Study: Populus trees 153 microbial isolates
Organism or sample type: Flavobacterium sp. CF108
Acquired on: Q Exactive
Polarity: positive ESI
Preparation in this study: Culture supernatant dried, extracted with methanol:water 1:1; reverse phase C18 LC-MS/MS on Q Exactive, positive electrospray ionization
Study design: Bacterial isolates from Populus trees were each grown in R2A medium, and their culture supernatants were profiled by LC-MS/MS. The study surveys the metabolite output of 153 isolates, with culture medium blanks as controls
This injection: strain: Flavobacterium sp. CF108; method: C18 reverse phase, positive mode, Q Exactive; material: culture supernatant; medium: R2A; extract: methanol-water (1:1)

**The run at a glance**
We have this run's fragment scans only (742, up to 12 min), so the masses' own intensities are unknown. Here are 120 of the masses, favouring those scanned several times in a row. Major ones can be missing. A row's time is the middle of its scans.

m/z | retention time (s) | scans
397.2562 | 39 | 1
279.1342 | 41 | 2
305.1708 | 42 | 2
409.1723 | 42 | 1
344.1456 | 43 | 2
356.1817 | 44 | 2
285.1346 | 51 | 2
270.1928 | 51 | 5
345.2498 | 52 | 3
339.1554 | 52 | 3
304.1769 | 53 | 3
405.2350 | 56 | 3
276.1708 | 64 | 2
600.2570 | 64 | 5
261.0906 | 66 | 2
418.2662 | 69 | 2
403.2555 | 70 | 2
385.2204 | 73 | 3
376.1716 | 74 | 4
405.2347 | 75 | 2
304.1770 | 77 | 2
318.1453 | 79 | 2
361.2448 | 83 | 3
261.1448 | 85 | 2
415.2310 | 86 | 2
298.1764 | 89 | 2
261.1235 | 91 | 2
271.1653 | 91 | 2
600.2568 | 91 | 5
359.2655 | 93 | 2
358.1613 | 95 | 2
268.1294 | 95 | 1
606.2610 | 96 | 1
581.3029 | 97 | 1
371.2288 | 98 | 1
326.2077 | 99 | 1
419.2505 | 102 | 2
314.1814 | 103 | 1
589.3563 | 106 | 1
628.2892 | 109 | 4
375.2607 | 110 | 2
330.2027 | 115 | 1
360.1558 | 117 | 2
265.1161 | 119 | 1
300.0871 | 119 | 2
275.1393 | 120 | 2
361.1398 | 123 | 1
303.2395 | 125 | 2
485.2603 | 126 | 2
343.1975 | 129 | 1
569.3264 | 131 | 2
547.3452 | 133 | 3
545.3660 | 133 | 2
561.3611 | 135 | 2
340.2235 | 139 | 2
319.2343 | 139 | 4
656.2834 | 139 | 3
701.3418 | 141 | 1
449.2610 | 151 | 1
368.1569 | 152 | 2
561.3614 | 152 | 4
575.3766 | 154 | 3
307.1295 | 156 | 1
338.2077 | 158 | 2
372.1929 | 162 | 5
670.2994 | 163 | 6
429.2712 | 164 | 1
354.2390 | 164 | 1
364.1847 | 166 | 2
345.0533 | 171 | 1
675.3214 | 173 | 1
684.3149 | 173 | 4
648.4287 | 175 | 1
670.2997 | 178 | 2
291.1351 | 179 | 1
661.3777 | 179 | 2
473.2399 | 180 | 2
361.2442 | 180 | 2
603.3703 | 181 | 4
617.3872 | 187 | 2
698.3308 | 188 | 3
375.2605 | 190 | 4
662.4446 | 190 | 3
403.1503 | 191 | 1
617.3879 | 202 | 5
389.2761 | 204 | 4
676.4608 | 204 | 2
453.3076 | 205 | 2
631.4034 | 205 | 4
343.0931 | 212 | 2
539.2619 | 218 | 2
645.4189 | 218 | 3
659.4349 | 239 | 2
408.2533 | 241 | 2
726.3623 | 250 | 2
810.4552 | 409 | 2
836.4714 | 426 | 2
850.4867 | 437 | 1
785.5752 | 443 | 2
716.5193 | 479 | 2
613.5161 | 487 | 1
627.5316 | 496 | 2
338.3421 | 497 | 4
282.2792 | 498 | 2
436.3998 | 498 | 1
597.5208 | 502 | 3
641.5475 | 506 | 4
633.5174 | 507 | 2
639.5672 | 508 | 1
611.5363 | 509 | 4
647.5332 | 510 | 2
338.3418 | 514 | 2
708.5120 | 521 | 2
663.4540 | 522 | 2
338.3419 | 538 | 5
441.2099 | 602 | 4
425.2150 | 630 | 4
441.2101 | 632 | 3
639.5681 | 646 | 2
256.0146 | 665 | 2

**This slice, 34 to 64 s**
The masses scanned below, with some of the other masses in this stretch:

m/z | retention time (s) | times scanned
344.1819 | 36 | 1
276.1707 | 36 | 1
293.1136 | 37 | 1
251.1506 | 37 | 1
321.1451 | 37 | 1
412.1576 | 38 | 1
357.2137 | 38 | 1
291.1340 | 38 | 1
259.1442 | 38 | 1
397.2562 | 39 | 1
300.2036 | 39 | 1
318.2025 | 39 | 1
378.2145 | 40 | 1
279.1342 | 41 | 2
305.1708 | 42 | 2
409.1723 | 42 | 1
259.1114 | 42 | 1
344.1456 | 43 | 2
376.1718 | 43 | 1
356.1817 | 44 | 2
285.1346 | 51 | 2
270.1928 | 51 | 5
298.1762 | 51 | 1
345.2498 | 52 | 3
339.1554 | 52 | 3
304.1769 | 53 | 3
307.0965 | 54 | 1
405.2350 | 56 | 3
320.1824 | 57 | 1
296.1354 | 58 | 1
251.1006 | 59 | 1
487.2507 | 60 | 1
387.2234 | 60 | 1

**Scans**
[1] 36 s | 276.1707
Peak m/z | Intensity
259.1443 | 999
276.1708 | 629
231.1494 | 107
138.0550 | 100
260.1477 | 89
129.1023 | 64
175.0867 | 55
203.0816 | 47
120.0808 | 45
Likely formula C15H21N3O2 ([M+H]+, ion C15H22N3O2+).
Peak assignments:
- 120.0808 C8H10N+
- 129.1023 C6H13N2O+
- 138.0550 C7H8NO2+
- 175.0867 C10H11N2O+
- 203.0816 C11H11N2O2+ (C4H11N lost)
- 231.1494 C14H19N2O+ (CH3NO lost)
- 259.1443 C15H19N2O2+ (NH3 lost)
- 276.1708 C15H22N3O2+ (precursor)
Chance of each structure for C15H21N3O2 [M+H]+:
- 3-(4-aminobutyl)-6-benzylpiperazine-2,5-dione, NCCCCC1NC(=O)C(Cc2ccccc2)NC1=O (0.39)
- none of these (0.61)

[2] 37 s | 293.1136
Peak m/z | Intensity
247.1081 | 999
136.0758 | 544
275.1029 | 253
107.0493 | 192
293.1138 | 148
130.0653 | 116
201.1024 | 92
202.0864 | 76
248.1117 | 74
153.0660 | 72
Likely formula C14H16N2O5 ([M+H]+, ion C14H17N2O5+).
Peak assignments:
- 107.0493 C7H7O+
- 130.0653 C9H8N+
- 136.0758 C8H10NO+
- 153.0660 C7H9N2O2+
- 201.1024 C12H13N2O+ (C2H4O4 lost)
- 202.0864 C12H12NO2+ (C2H5NO3 lost)
- 247.1081 C13H15N2O3+ (CH2O2 lost)
- 275.1029 C14H15N2O4+ (H2O lost)
- 293.1138 C14H17N2O5+ (precursor)
Chance of each structure for C14H16N2O5 [M+H]+:
- O=C(O)CCC1NC(=O)C(Cc2ccc(O)cc2)NC1=O (in silico) (0.17)
- none of these (0.83)

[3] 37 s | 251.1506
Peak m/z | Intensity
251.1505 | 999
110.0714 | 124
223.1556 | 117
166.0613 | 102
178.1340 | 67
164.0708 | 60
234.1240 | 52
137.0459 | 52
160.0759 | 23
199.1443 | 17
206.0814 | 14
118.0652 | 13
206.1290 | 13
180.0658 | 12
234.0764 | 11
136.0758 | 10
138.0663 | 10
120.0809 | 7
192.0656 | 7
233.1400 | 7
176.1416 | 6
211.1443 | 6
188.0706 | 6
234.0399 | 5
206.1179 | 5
Likely formula C12H18N4O2 ([M+H]+, ion C12H19N4O2+).
Peak assignments:
- 110.0714 C5H8N3+
- 118.0652 C8H8N+
- 120.0809 C8H10N+
- 136.0758 C8H10NO+
- 137.0459 C5H5N4O+
- 138.0663 C6H8N3O+
- 160.0759 C10H10NO+ (C2H9N3O lost)
- 164.0708 C9H10NO2+ (C3H9N3 lost)
- 166.0613 C7H8N3O2+ (C5H11N lost)
- 178.1340 C10H16N3+ (C2H3NO2 lost)
- 206.1290 C11H16N3O+ (CH3NO lost)
- 211.1443 C11H19N2O2+ (CN2 lost)
- 223.1556 C11H19N4O+ (CO lost)
- 233.1400 C12H17N4O+ (H2O lost)
- 234.1240 C12H16N3O2+ (NH3 lost)
- 251.1505 C12H19N4O2+ (precursor)
Chance of each structure for C12H18N4O2 [M+H]+:
- Cyclo(histidyl-leucyl), CC(C)CC1NC(=O)C(Cc2cnc[nH]2)NC1=O (0.19)
- none of these (0.81)

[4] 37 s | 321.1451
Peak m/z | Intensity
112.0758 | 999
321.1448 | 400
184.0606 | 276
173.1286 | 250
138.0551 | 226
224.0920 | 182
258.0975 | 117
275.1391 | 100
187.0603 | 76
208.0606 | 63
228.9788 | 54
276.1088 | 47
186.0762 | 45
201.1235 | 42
Likely formula C16H20N2O5 ([M+H]+, ion C16H21N2O5+).
Peak assignments:
- 112.0758 C6H10NO+
- 138.0551 C7H8NO2+
- 173.1286 C8H17N2O2+
- 184.0606 C8H10NO4+
- 186.0762 C8H12NO4+
- 187.0603 C8H11O5+
- 201.1235 C9H17N2O3+
- 208.0606 C10H10NO4+
- 224.0920 C11H14NO4+ (C5H7NO lost)
- 275.1391 C15H19N2O3+ (CH2O2 lost)
- 321.1448 C16H21N2O5+ (precursor)

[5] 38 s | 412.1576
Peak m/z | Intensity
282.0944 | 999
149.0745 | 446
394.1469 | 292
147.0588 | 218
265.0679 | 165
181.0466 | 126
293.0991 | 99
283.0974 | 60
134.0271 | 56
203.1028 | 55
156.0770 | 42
Mass differences fit H2O to 394.1469. Candidate ion formulas, none certain: C15H30N3O6S2+, score 0.09.

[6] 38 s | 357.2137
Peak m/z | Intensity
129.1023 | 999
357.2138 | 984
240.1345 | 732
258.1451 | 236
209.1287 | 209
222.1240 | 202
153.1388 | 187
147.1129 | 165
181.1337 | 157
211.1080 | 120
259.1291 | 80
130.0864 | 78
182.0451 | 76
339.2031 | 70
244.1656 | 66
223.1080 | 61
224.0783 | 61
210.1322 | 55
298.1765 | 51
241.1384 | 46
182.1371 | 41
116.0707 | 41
Likely formula C16H28N4O5 ([M+H]+, ion C16H29N4O5+).
Peak assignments:
- 116.0707 C5H10NO2+
- 129.1023 C6H13N2O+
- 130.0864 C6H12NO2+
- 147.1129 C6H15N2O2+
- 153.1388 C9H17N2+
- 181.1337 C10H17N2O+
- 182.0451 C8H8NO4+
- 209.1287 C11H17N2O2+
- 211.1080 C10H15N2O3+
- 222.1240 C11H16N3O2+
- 223.1080 C11H15N2O3+
- 240.1345 C11H18N3O3+
- 244.1656 C11H22N3O3+
- 258.1451 C11H20N3O4+ (C5H9NO lost)
- 259.1291 C11H19N2O5+ (C5H10N2 lost)
- 298.1765 C14H24N3O4+ (C2H5NO lost)
- 339.2031 C16H27N4O4+ (H2O lost)
- 357.2138 C16H29N4O5+ (precursor)

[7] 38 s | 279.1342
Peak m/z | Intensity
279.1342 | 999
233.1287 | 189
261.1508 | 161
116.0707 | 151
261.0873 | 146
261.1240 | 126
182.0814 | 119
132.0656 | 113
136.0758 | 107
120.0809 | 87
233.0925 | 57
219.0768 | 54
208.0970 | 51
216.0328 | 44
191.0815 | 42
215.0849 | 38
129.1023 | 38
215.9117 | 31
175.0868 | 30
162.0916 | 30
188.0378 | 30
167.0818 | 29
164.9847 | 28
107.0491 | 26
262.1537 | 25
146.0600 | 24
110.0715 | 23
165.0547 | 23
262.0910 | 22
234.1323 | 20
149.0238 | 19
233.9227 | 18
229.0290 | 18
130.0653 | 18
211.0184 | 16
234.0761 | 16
Likely formula C14H18N2O4 ([M+H]+, ion C14H19N2O4+).
Peak assignments:
- 107.0491 C7H7O+
- 116.0707 C5H10NO2+
- 120.0809 C8H10N+
- 129.1023 C6H13N2O+
- 130.0653 C9H8N+
- 132.0656 C5H10NO3+
- 136.0758 C8H10NO+
- 146.0600 C9H8NO+
- 149.0238 C8H5O3+
- 162.0916 C10H12NO+
- 165.0547 C9H9O3+
- 167.0818 C8H11N2O2+
- 175.0868 C10H11N2O+
- 182.0814 C9H12NO3+ (C5H7NO lost)
- 191.0815 C10H11N2O2+ (C4H8O2 lost)
- 208.0970 C11H14NO3+ (C3H5NO lost)
- 219.0768 C11H11N2O3+ (C3H8O lost)
- 233.0925 C12H13N2O3+ (C2H6O lost)
- 233.1287 C13H17N2O2+ (CH2O2 lost)
- 234.0761 C12H12NO4+ (C2H7N lost)
- 261.1240 C14H17N2O3+ (H2O lost)
- 279.1342 C14H19N2O4+ (precursor)
Chance of each structure for C14H18N2O4 [M+H]+:
- prolyltyrosine, O=C(O)C(Cc1ccc(O)cc1)NC(=O)C1CCCN1 (0.43)
- none of these (0.57)

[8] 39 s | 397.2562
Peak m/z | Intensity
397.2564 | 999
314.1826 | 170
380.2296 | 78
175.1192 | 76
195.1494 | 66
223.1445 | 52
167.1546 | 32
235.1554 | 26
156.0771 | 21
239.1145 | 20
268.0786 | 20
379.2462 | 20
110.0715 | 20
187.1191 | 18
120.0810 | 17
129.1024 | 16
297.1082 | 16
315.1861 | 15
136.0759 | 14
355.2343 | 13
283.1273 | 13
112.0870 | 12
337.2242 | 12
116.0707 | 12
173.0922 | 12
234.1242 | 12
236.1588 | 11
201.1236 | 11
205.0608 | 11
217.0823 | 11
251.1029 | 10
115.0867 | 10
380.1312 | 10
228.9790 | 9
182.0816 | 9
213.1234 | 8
Likely formula C18H32N6O4 ([M+H]+, ion C18H33N6O4+).
Peak assignments:
- 110.0715 C5H8N3+
- 112.0870 C5H10N3+
- 115.0867 C5H11N2O+
- 116.0707 C5H10NO2+
- 120.0810 C8H10N+
- 129.1024 C6H13N2O+
- 136.0759 C8H10NO+
- 156.0771 C6H10N3O2+
- 167.1546 C10H19N2+
- 173.0922 C7H13N2O3+
- 175.1192 C6H15N4O2+
- 182.0816 C9H12NO3+
- 187.1191 C7H15N4O2+
- 195.1494 C11H19N2O+
- 201.1236 C9H17N2O3+
- 205.0608 C10H9N2O3+
- 213.1234 C10H17N2O3+
- 223.1445 C12H19N2O2+
- 234.1242 C12H16N3O2+
- 235.1554 C12H19N4O+
- 239.1145 C10H15N4O3+
- 251.1029 C12H15N2O4+
- 314.1826 C13H24N5O4+ (C5H9N lost)
- 337.2242 C17H29N4O3+ (CH4N2O lost)
- 355.2343 C17H31N4O4+ (CH2N2 lost)
- 379.2462 C18H31N6O3+ (H2O lost)
- 380.2296 C18H30N5O4+ (NH3 lost)
- 397.2564 C18H33N6O4+ (precursor)

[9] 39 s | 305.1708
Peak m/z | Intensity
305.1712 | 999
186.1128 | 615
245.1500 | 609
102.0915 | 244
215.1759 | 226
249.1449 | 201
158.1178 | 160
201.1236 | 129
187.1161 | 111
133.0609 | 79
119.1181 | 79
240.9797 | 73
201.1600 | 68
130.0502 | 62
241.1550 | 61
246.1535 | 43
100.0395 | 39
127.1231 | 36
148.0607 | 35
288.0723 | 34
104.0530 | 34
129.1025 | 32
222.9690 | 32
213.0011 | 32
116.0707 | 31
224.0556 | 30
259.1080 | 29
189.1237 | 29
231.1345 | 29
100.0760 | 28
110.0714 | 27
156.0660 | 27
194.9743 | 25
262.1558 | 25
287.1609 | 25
Likely formula C13H24N2O6 ([M+H]+, ion C13H25N2O6+).
Peak assignments:
- 100.0395 C4H6NO2+
- 100.0760 C5H10NO+
- 102.0915 C5H12NO+
- 116.0707 C5H10NO2+
- 119.1181 C5H15N2O+
- 127.1231 C7H15N2+
- 129.1025 C6H13N2O+
- 130.0502 C5H8NO3+
- 133.0609 C4H9N2O3+
- 148.0607 C5H10NO4+
- 156.0660 C7H10NO3+
- 158.1178 C8H16NO2+
- 186.1128 C9H16NO3+
- 189.1237 C8H17N2O3+
- 201.1236 C9H17N2O3+
- 201.1600 C10H21N2O2+
- 215.1759 C11H23N2O2+ (C2H2O4 lost)
- 231.1345 C10H19N2O4+ (C3H6O2 lost)
- 241.1550 C12H21N2O3+ (CH2O2 + H2O lost)
- 245.1500 C11H21N2O4+ (C2H4O2 lost)
- 249.1449 C10H21N2O5+ (C3H4O lost)
- 287.1609 C13H23N2O5+ (H2O lost)
- 305.1712 C13H25N2O6+ (precursor)

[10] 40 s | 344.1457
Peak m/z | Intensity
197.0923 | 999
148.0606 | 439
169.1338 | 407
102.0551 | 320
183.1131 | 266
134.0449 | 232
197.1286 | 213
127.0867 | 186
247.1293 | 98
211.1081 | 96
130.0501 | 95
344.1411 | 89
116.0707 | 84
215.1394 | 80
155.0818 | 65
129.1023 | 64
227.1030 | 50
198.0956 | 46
Likely formula C14H21N3O7 ([M+H]+, ion C14H22N3O7+).
Peak assignments:
- 102.0551 C4H8NO2+
- 116.0707 C5H10NO2+
- 127.0867 C6H11N2O+
- 129.1023 C6H13N2O+
- 130.0501 C5H8NO3+
- 134.0449 C4H8NO4+
- 148.0606 C5H10NO4+
- 155.0818 C7H11N2O2+
- 169.1338 C9H17N2O+
- 183.1131 C9H15N2O2+
- 197.0923 C9H13N2O3+
- 197.1286 C10H17N2O2+
- 211.1081 C10H15N2O3+
- 215.1394 C10H19N2O3+
- 227.1030 C10H15N2O4+
- 247.1293 C10H19N2O5+ (C4H3NO2 lost)

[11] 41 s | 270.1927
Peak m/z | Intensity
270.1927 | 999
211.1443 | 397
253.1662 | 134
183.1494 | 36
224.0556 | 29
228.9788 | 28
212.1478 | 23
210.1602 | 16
Likely formula C12H23N5O2 ([M+H]+, ion C12H24N5O2+).
Peak assignments:
- 183.1494 C10H19N2O+ (C2H5N3O lost)
- 210.1602 C11H20N3O+ (CH4N2O lost)
- 211.1443 C11H19N2O2+ (CH5N3 lost)
- 253.1662 C12H21N4O2+ (NH3 lost)
- 270.1927 C12H24N5O2+ (precursor)
Chance of each structure for C12H23N5O2 [M+H]+:
- cyclo(L-Leu-Arg), CC(C)CC1NC(=O)C(CCCNC(=N)N)NC1=O (0.43)
- CCC(C)C1NC(=O)C(CCCNC(=N)N)NC1=O (in silico) (0.04)
- none of these (0.53)

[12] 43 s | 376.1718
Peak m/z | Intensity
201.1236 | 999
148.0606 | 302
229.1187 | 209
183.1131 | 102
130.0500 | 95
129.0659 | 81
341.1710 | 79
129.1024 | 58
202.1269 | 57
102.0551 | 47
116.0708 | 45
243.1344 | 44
Best ion formula, uncertain: C15H26N3O8+. Possibly formed in the source.
Peak assignments:
- 102.0551 C4H8NO2+
- 116.0708 C5H10NO2+
- 129.0659 C5H9N2O2+
- 129.1024 C6H13N2O+
- 130.0500 C5H8NO3+
- 148.0606 C5H10NO4+
- 183.1131 C9H15N2O2+
- 201.1236 C9H17N2O3+
- 229.1187 C10H17N2O4+
- 243.1344 C11H19N2O4+

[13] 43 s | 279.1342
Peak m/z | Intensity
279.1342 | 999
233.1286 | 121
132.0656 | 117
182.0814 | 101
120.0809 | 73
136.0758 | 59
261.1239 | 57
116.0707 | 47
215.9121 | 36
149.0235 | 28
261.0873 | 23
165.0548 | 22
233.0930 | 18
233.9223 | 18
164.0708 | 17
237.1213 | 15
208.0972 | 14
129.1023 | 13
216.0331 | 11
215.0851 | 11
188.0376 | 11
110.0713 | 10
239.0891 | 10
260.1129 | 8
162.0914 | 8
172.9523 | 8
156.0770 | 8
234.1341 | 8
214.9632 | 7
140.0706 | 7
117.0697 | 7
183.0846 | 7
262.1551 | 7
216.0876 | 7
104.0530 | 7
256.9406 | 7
Likely formula C14H18N2O4 ([M+H]+, ion C14H19N2O4+).
Peak assignments:
- 116.0707 C5H10NO2+
- 117.0697 C9H9+
- 120.0809 C8H10N+
- 129.1023 C6H13N2O+
- 132.0656 C5H10NO3+
- 136.0758 C8H10NO+
- 140.0706 C7H10NO2+
- 149.0235 C8H5O3+
- 162.0914 C10H12NO+
- 164.0708 C9H10NO2+
- 165.0548 C9H9O3+
- 182.0814 C9H12NO3+ (C5H7NO lost)
- 208.0972 C11H14NO3+ (C3H5NO lost)
- 233.0930 C12H13N2O3+ (C2H6O lost)
- 233.1286 C13H17N2O2+ (CH2O2 lost)
- 261.1239 C14H17N2O3+ (H2O lost)
- 279.1342 C14H19N2O4+ (precursor)

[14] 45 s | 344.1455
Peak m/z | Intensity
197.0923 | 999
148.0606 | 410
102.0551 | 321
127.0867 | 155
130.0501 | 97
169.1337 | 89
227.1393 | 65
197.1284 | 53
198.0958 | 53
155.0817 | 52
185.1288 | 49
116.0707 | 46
Likely formula C14H21N3O7 ([M+H]+, ion C14H22N3O7+).
Peak assignments:
- 102.0551 C4H8NO2+
- 116.0707 C5H10NO2+
- 127.0867 C6H11N2O+
- 130.0501 C5H8NO3+
- 148.0606 C5H10NO4+
- 155.0817 C7H11N2O2+
- 169.1337 C9H17N2O+
- 185.1288 C9H17N2O2+
- 197.0923 C9H13N2O3+
- 197.1284 C10H17N2O2+
- 227.1393 C11H19N2O3+

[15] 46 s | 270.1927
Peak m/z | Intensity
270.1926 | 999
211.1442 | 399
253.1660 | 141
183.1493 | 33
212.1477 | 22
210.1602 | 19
Likely formula C12H23N5O2 ([M+H]+, ion C12H24N5O2+). Class: Carboxylic acids and derivatives.
Peak assignments:
- 183.1493 C10H19N2O+ (C2H5N3O lost)
- 210.1602 C11H20N3O+ (CH4N2O lost)
- 211.1442 C11H19N2O2+ (CH5N3 lost)
- 253.1660 C12H21N4O2+ (NH3 lost)
- 270.1926 C12H24N5O2+ (precursor)
Chance of each structure for C12H23N5O2 [M+H]+:
- cyclo(L-Leu-Arg), CC(C)CC1NC(=O)C(CCCNC(=N)N)NC1=O (0.43)
- CCC(C)C1NC(=O)C(CCCNC(=N)N)NC1=O (in silico) (0.04)
- none of these (0.53)

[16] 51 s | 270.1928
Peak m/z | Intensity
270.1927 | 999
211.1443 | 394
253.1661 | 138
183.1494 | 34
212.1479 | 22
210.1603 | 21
Likely formula C12H23N5O2 ([M+H]+, ion C12H24N5O2+).
Peak assignments:
- 183.1494 C10H19N2O+ (C2H5N3O lost)
- 210.1603 C11H20N3O+ (CH4N2O lost)
- 211.1443 C11H19N2O2+ (CH5N3 lost)
- 253.1661 C12H21N4O2+ (NH3 lost)
- 270.1927 C12H24N5O2+ (precursor)
Chance of each structure for C12H23N5O2 [M+H]+:
- cyclo(L-Leu-Arg), CC(C)CC1NC(=O)C(CCCNC(=N)N)NC1=O (0.43)
- CCC(C)C1NC(=O)C(CCCNC(=N)N)NC1=O (in silico) (0.04)
- none of these (0.53)

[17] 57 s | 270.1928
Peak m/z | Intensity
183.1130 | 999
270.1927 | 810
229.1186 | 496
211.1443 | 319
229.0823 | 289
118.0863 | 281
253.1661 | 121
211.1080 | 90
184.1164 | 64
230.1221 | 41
Likely formula C12H23N5O2 ([M+H]+, ion C12H24N5O2+).
Peak assignments:
- 118.0863 C5H12NO2+
- 183.1130 C9H15N2O2+ (C3H9N3 lost)
- 211.1443 C11H19N2O2+ (CH5N3 lost)
- 253.1661 C12H21N4O2+ (NH3 lost)
- 270.1927 C12H24N5O2+ (precursor)
Chance of each structure for C12H23N5O2 [M+H]+:
- cyclo(L-Leu-Arg), CC(C)CC1NC(=O)C(CCCNC(=N)N)NC1=O (0.50)
- CCC(C)C1NC(=O)C(CCCNC(=N)N)NC1=O (in silico) (0.06)
- none of these (0.44)

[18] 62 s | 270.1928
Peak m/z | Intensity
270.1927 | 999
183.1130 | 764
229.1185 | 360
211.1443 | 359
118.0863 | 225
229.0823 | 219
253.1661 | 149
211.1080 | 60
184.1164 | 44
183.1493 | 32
Likely formula C12H23N5O2 ([M+H]+, ion C12H24N5O2+). Class: Carboxylic acids and derivatives.
Peak assignments:
- 118.0863 C5H12NO2+
- 183.1130 C9H15N2O2+ (C3H9N3 lost)
- 183.1493 C10H19N2O+ (C2H5N3O lost)
- 211.1443 C11H19N2O2+ (CH5N3 lost)
- 253.1661 C12H21N4O2+ (NH3 lost)
- 270.1927 C12H24N5O2+ (precursor)
Chance of each structure for C12H23N5O2 [M+H]+:
- cyclo(L-Leu-Arg), CC(C)CC1NC(=O)C(CCCNC(=N)N)NC1=O (0.50)
- CCC(C)C1NC(=O)C(CCCNC(=N)N)NC1=O (in silico) (0.06)
- none of these (0.44)

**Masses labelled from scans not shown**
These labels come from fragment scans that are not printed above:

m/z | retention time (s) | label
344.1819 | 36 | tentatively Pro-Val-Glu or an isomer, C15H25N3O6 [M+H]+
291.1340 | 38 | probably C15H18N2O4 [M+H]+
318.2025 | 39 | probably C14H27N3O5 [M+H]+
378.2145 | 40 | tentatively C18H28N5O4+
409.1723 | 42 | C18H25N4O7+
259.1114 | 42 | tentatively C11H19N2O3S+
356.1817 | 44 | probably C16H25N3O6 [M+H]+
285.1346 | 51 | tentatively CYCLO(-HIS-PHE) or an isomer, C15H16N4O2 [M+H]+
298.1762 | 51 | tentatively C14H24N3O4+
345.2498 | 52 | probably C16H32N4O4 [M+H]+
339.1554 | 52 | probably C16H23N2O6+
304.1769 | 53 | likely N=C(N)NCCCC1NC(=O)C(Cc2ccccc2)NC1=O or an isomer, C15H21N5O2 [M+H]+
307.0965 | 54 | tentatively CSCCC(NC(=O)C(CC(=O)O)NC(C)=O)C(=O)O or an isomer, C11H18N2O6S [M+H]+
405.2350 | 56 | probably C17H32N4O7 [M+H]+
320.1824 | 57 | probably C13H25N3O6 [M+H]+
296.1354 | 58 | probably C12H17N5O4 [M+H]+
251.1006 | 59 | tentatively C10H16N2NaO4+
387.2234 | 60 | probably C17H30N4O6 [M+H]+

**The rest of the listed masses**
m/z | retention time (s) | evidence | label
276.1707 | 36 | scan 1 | probably C15H21N3O2 [M+H]+
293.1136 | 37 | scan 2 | probably C14H16N2O5 [M+H]+
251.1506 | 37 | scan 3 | probably C12H18N4O2 [M+H]+
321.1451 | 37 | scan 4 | probably C16H20N2O5 [M+H]+
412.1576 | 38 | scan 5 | unlabelled
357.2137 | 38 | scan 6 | probably C16H28N4O5 [M+H]+
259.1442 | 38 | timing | probably [M+H-NH3]+ of the molecule that gives 276.1707 (C15H21N3O2)
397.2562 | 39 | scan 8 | probably C18H32N6O4 [M+H]+
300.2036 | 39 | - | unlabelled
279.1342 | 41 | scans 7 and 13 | probably C14H18N2O4 [M+H]+
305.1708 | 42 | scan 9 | probably C13H24N2O6 [M+H]+
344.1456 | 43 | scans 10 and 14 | probably C14H21N3O7 [M+H]+
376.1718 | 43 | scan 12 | tentatively C15H26N3O8+
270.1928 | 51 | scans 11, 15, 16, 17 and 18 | probably C12H23N5O2 [M+H]+
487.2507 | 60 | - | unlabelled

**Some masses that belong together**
- At 36 s, 2 masses probably come from one molecule, C15H21N3O2: 276.1707 [M+H]+ and 259.1442 [M+H-NH3]+.